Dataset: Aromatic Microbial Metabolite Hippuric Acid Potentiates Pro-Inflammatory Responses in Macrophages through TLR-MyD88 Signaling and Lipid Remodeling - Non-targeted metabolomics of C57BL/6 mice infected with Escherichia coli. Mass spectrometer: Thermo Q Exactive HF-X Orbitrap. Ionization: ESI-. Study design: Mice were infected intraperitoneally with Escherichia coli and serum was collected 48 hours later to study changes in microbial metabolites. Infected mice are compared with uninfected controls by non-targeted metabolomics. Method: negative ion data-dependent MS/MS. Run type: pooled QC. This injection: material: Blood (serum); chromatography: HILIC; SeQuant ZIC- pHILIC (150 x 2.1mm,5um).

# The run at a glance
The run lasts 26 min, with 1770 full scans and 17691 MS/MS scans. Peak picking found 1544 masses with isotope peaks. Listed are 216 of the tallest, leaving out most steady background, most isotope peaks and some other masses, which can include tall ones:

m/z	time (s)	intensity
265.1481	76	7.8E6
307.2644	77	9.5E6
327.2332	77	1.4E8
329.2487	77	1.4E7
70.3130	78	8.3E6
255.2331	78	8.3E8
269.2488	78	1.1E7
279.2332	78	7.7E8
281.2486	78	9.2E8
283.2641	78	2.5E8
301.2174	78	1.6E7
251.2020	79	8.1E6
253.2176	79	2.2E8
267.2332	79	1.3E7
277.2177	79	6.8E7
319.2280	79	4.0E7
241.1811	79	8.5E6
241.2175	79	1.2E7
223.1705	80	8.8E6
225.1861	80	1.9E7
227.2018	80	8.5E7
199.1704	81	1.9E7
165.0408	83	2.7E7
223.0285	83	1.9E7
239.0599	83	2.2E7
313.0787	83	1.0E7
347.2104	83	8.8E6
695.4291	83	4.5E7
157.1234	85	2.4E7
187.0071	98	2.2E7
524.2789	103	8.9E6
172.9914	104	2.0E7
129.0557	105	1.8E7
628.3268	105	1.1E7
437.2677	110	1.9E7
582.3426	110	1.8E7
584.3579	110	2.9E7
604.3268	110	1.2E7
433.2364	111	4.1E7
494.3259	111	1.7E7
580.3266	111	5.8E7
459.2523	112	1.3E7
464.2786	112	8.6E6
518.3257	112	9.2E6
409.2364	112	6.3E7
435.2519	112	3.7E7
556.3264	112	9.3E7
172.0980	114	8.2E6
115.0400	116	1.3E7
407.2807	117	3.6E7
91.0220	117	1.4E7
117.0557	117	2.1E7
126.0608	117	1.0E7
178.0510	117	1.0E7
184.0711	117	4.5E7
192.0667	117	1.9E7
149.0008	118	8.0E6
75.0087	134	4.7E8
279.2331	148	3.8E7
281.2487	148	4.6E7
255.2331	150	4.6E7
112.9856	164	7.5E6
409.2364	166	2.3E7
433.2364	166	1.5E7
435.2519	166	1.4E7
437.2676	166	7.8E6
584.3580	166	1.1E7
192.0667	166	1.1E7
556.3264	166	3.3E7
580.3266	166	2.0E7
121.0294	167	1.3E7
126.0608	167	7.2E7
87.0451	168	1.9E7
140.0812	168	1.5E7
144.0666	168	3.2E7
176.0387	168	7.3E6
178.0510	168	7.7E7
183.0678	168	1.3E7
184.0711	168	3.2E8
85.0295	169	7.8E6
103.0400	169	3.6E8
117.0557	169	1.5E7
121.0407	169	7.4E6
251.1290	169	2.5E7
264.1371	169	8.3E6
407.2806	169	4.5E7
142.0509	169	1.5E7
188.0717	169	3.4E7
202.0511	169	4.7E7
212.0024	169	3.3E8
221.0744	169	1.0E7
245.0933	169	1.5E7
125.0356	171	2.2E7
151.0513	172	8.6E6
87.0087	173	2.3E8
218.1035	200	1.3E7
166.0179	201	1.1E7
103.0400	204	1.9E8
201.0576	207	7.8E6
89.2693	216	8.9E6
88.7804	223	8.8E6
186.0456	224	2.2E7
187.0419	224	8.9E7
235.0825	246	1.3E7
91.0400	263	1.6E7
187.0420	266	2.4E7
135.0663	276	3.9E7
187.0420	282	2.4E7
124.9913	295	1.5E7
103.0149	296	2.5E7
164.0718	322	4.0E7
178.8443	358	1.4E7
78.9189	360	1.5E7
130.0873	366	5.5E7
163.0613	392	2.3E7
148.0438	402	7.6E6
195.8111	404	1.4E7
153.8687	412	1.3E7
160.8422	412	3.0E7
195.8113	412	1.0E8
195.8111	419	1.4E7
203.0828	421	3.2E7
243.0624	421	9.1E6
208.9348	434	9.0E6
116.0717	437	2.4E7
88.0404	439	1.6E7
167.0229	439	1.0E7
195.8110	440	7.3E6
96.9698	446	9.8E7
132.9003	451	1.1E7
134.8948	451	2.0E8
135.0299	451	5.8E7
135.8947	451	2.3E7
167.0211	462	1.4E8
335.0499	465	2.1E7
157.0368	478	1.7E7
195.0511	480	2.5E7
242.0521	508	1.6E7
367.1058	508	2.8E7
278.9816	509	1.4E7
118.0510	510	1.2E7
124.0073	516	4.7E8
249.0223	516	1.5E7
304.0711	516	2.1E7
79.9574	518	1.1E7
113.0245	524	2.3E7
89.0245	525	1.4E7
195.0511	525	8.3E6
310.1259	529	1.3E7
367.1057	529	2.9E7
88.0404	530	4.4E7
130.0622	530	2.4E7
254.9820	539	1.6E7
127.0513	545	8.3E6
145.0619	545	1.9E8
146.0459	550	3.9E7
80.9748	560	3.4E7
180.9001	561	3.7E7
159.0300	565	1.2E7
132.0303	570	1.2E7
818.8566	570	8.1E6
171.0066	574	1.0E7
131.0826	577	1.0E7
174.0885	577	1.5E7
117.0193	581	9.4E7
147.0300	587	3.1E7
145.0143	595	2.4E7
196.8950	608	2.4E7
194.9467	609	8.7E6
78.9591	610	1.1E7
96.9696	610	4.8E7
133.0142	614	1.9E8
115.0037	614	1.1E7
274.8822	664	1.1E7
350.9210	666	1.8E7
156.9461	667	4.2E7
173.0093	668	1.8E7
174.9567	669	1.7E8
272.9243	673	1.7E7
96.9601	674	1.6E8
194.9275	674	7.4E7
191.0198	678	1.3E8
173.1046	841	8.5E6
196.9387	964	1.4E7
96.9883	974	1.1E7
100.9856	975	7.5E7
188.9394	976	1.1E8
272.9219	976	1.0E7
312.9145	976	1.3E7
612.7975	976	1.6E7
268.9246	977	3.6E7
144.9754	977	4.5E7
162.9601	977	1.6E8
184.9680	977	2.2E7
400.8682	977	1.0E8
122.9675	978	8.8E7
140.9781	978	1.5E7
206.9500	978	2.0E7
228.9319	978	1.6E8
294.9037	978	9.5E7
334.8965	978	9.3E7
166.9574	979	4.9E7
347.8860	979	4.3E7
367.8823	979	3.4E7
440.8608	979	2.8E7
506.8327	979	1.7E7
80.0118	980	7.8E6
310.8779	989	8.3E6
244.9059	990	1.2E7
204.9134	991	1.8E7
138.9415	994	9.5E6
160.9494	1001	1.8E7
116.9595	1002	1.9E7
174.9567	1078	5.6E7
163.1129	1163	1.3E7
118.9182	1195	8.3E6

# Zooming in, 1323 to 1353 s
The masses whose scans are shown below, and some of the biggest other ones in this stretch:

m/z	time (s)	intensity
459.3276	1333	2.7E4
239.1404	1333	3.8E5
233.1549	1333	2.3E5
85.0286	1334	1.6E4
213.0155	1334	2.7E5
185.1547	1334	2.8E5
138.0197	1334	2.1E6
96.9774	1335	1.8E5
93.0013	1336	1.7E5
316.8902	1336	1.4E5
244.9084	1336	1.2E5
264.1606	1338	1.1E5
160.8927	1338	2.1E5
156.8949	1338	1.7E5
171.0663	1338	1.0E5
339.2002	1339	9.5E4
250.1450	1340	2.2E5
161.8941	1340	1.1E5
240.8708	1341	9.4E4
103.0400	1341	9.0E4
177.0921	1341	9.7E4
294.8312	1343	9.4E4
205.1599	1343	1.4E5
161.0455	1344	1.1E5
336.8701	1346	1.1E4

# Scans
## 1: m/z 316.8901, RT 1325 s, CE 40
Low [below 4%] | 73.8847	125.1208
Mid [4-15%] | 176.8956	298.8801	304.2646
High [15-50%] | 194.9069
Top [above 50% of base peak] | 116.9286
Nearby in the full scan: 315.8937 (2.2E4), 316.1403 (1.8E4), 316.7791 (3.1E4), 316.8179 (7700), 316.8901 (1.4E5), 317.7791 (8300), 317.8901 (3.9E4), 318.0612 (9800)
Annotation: Reads as inorganic or metal-containing ion. Estimated probability 0.80.

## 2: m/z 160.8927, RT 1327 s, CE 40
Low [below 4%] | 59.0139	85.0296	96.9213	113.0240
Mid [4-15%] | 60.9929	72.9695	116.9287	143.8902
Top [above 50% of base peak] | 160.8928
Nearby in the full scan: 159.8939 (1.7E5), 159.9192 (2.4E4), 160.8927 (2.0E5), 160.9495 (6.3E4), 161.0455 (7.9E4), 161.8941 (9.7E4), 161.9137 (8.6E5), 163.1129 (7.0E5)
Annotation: No confident match or formula. The spectrum may be mixed.

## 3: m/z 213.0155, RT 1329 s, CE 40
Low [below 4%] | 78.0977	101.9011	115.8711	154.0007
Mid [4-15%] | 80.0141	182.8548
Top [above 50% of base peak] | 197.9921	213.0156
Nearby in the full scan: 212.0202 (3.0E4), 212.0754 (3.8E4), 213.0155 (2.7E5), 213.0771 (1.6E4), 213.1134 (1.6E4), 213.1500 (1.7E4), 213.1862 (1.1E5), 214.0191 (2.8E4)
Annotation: C7H5N2O6-; most likely C7H6N2O6 as [M-H]-. No structure assigned. Estimated probability 0.86. Class: Phenols.
Peaks: 213.0156 = C7H5N2O6- precursor; 80.0141 = C4H2NO-

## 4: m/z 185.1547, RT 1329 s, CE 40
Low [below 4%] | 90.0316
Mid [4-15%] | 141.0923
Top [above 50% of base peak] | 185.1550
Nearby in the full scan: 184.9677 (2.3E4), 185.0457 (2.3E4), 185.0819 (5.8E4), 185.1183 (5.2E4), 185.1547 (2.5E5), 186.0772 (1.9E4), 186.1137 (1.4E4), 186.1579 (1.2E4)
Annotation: Ion formula probably C11H21O2-. This scan alone may not settle the call. Estimated probability 0.87.
Peaks: 185.1550 = C11H21O2- precursor; 141.0923 = C8H13O2-

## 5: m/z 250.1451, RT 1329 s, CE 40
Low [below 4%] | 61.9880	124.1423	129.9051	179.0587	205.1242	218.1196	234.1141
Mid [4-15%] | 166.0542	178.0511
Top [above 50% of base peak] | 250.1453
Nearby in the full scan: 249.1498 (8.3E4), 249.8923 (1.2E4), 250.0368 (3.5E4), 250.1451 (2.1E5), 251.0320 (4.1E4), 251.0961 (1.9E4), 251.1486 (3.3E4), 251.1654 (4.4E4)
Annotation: Ion formula probably C14H20NO3-. Estimated probability 0.83.
Peaks: 250.1453 = C14H20NO3- precursor; 234.1141 = C13H16NO3-; 218.1196 = C13H16NO2-; 205.1242 = C13H17O2-; 179.0587 = C9H9NO3-•; 178.0511 = C9H8NO3-

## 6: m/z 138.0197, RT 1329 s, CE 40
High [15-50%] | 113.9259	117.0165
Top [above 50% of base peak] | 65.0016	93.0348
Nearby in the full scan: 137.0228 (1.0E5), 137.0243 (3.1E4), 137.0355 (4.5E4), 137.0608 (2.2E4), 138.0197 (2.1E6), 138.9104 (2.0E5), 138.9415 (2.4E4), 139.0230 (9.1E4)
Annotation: Ion formula probably C6H4NO3-. This scan alone may not settle the call.

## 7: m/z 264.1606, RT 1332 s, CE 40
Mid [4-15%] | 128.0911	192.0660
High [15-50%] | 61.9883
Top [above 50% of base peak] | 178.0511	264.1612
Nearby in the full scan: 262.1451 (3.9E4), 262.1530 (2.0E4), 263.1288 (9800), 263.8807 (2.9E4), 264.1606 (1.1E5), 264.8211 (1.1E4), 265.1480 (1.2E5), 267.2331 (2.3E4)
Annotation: Ion formula probably C15H22NO3-. Estimated probability 0.68.
Peaks: 264.1612 = C15H22NO3- precursor; 192.0660 = C10H10NO3-; 178.0511 = C9H8NO3-

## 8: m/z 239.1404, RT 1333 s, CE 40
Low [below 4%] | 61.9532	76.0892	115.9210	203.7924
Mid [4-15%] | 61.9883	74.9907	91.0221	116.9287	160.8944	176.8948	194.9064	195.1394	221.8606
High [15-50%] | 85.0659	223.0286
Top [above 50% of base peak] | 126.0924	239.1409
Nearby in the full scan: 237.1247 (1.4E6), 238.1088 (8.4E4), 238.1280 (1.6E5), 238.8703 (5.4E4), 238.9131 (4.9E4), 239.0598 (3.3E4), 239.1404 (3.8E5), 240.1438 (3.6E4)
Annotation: Ion formula probably C12H19N2O3-. Estimated probability 0.62.
Peaks: 239.1409 = C12H19N2O3- precursor; 126.0924 = C7H12NO-; 85.0659 = C5H9O-

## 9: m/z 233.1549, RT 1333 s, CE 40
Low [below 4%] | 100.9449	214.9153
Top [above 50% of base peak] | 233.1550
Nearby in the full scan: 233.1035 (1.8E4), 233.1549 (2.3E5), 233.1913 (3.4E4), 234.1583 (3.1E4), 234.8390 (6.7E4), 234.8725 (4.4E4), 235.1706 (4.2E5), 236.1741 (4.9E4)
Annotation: Ion formula probably C15H21O2-. This scan alone may not settle the call.

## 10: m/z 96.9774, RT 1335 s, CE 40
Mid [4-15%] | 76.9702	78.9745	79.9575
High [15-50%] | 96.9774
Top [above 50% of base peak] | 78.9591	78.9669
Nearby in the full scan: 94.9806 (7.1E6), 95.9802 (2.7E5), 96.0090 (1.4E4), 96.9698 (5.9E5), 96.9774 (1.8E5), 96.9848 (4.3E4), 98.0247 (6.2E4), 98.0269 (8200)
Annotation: Reads as inorganic or metal-containing ion. Estimated probability 0.80. The spectrum may be mixed.

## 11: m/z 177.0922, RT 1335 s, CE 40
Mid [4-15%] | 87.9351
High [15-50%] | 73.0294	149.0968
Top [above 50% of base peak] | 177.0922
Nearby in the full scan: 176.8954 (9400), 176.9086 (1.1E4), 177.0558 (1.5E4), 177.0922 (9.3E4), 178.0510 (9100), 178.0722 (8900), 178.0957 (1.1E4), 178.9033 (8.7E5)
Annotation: C11H13O2-; most likely C11H14O2 as [M-H]-. No structure assigned. Estimated probability 0.88.
Candidates for C11H14O2 [M-H]-, with the chance of each: 2-Phenethyl propionate, CCC(=O)OCCc1ccccc1, p=14%; not listed, p=86%
Peaks: 177.0922 = C11H13O2- precursor; 149.0968 = C10H13O-; 73.0294 = C3H5O2-

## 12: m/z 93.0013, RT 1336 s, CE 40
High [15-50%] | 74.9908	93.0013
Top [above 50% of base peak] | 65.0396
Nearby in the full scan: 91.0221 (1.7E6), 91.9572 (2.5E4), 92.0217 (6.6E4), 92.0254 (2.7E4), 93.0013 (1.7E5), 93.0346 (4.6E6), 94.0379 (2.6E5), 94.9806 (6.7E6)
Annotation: Ion formula probably C2H5O2S-. Another ion of the same compound would help confirm this. The spectrum may be mixed.

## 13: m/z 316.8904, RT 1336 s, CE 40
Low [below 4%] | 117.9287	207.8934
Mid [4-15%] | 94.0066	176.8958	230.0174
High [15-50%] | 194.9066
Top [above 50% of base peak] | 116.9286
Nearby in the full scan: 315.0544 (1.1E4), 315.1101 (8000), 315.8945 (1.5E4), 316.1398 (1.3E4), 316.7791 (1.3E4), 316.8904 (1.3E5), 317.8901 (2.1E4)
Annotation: Reads as inorganic or metal-containing ion. Estimated probability 0.80.

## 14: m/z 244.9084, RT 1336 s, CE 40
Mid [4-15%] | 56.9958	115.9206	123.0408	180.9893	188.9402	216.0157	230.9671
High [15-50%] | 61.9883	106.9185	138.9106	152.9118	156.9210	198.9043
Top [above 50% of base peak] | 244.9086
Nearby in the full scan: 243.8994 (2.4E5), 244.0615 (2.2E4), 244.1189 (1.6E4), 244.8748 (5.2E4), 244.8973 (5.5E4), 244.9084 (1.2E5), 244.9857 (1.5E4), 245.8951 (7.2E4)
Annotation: Reads as inorganic or metal-containing ion. Estimated probability 0.80. The spectrum may be mixed.

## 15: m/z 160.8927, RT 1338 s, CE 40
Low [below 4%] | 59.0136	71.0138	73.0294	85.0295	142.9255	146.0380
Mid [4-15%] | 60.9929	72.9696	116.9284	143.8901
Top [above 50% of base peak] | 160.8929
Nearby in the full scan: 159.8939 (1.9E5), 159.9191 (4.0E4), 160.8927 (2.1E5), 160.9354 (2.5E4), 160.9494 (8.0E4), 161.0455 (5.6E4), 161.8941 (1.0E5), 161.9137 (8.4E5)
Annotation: No annotation.

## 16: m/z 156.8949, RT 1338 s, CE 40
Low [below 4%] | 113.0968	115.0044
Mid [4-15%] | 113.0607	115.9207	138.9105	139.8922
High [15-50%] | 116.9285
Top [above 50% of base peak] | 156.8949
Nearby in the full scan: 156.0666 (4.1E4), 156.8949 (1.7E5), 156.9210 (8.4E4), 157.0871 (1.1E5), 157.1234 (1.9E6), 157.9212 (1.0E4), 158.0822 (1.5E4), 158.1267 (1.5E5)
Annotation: Reads as inorganic or metal-containing ion. Estimated probability 0.80. The spectrum may be mixed.

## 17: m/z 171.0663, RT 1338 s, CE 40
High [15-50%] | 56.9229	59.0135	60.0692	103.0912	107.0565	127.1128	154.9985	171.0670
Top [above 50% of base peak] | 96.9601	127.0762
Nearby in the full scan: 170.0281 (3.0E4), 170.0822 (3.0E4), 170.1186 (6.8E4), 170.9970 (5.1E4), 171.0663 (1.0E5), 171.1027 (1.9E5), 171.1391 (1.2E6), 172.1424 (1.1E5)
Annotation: Ion formula C8H11O4-; adduct and structure open. The spectrum may be mixed.

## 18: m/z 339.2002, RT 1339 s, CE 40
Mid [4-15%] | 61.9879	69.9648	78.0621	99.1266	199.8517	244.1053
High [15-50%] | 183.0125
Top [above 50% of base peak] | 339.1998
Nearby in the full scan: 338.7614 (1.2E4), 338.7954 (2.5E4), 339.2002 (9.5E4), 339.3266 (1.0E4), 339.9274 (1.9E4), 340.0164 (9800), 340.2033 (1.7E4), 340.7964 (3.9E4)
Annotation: Ranked ion formulas (unconfirmed): C19H31O3S- 0.14.

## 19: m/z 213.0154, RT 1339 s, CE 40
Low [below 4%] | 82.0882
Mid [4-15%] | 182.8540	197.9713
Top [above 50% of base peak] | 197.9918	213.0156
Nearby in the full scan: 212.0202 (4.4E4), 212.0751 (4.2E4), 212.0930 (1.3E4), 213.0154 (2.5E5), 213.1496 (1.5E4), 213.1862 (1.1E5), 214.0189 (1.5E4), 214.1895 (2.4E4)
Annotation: C7H5N2O6-; most likely C7H6N2O6 as [M-H]-. No structure assigned. Estimated probability 0.88.

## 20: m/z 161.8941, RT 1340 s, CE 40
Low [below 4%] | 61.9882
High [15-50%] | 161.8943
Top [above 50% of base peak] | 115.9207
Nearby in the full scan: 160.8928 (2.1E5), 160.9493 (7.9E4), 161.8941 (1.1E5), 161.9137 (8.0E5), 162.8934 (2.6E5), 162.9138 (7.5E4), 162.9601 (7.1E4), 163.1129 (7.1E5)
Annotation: Reads as inorganic or metal-containing ion. Estimated probability 0.80. The spectrum may be mixed.

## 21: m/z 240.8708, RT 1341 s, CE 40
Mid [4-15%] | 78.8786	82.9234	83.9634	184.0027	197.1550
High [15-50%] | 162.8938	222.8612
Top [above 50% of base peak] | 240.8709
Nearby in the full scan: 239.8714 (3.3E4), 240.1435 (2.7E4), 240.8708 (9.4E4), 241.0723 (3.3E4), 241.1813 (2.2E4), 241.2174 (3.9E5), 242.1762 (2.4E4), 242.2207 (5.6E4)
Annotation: Reads as inorganic or metal-containing ion. Estimated probability 0.80. The spectrum may be mixed.

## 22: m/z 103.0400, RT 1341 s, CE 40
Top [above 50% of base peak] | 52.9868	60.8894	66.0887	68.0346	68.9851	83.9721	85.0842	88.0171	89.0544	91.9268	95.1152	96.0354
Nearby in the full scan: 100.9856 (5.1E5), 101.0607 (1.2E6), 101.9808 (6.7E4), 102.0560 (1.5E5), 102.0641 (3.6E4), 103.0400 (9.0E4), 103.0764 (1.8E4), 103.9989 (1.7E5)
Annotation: Ion formula C4H7O3-; adduct and structure open. This scan alone may not settle the call. Much of the strong signal is not assigned to this ion.

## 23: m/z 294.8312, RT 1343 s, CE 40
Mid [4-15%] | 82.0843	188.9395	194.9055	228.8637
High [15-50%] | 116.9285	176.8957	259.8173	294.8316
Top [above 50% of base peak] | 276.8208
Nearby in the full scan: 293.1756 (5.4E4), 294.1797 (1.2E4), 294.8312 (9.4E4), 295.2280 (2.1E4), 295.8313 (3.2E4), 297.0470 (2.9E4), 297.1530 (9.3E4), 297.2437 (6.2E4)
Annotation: Reads as inorganic or metal-containing ion. Estimated probability 0.80.

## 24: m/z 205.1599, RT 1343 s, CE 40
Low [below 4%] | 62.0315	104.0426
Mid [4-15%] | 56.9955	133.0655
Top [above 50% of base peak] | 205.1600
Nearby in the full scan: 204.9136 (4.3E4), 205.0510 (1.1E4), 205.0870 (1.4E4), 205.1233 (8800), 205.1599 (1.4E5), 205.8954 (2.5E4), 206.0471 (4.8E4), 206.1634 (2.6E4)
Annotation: Ion formula probably C14H21O-.

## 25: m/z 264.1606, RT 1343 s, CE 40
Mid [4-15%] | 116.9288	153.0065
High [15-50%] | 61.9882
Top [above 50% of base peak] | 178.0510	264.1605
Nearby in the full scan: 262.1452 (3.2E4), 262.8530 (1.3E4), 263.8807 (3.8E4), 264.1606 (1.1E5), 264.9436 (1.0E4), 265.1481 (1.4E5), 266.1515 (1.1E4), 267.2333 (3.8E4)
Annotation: Ion formula probably C15H22NO3-. Estimated probability 0.84.
Peaks: 264.1605 = C15H22NO3- precursor; 178.0510 = C9H8NO3-

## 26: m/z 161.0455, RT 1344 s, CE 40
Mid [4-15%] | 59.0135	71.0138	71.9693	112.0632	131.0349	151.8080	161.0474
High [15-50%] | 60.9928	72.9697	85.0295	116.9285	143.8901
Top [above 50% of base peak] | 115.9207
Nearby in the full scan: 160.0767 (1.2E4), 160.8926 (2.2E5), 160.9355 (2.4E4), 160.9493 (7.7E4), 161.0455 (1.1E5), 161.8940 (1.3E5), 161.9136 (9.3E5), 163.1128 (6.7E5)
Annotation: Ion formula probably C6H9O5-. The spectrum may be mixed.

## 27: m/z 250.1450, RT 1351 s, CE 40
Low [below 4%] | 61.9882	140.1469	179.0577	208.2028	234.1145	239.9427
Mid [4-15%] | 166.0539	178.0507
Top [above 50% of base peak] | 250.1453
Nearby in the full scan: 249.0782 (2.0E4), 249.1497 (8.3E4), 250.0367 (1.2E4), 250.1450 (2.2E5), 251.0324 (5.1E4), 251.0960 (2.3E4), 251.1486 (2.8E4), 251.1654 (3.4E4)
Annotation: Ion formula probably C14H20NO3-.

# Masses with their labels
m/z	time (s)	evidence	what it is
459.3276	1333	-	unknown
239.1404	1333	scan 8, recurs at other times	tentatively C12H19N2O3- (perhaps background, or a peak's tail)
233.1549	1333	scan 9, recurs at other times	tentatively C15H21O2- (perhaps background, or a peak's tail)
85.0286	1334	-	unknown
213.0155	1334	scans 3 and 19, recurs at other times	probably C7H6N2O6 [M-H]- (perhaps background, or a peak's tail)
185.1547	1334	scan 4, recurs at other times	tentatively C11H21O2- (perhaps background, or a peak's tail)
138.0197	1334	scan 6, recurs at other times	tentatively C6H4NO3- (perhaps background, or a peak's tail)
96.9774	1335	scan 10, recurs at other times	probably an inorganic or metal-containing ion (perhaps background, or a peak's tail)
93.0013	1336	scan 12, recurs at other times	tentatively C2H5O2S- (the spectrum may be mixed) (perhaps background, or a peak's tail)
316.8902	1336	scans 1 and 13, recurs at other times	probably an inorganic or metal-containing ion (perhaps background, or a peak's tail)
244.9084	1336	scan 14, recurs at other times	probably an inorganic or metal-containing ion (perhaps background, or a peak's tail)
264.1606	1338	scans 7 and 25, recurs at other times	tentatively C15H22NO3- (perhaps background, or a peak's tail)
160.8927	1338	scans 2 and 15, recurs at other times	unknown (perhaps background, or a peak's tail)
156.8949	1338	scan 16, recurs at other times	probably an inorganic or metal-containing ion (perhaps background, or a peak's tail)
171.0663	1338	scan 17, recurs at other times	probably C8H11O4- (the spectrum may be mixed) (perhaps background, or a peak's tail)
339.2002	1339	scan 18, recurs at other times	unknown (perhaps background, or a peak's tail)
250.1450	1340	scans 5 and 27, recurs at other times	tentatively C14H20NO3- (perhaps background, or a peak's tail)
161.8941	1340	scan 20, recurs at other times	probably an inorganic or metal-containing ion (perhaps background, or a peak's tail)
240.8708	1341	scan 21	probably an inorganic or metal-containing ion
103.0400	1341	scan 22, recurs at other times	probably C4H7O3- (the spectrum may be mixed) (perhaps background, or a peak's tail)
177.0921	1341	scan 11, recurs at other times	probably C11H14O2 [M-H]- (perhaps background, or a peak's tail)
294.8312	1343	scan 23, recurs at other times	probably an inorganic or metal-containing ion (perhaps background, or a peak's tail)
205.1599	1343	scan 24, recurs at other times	tentatively C14H21O- (perhaps background, or a peak's tail)
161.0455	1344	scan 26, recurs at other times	tentatively C6H9O5- (the spectrum may be mixed) (perhaps background, or a peak's tail)
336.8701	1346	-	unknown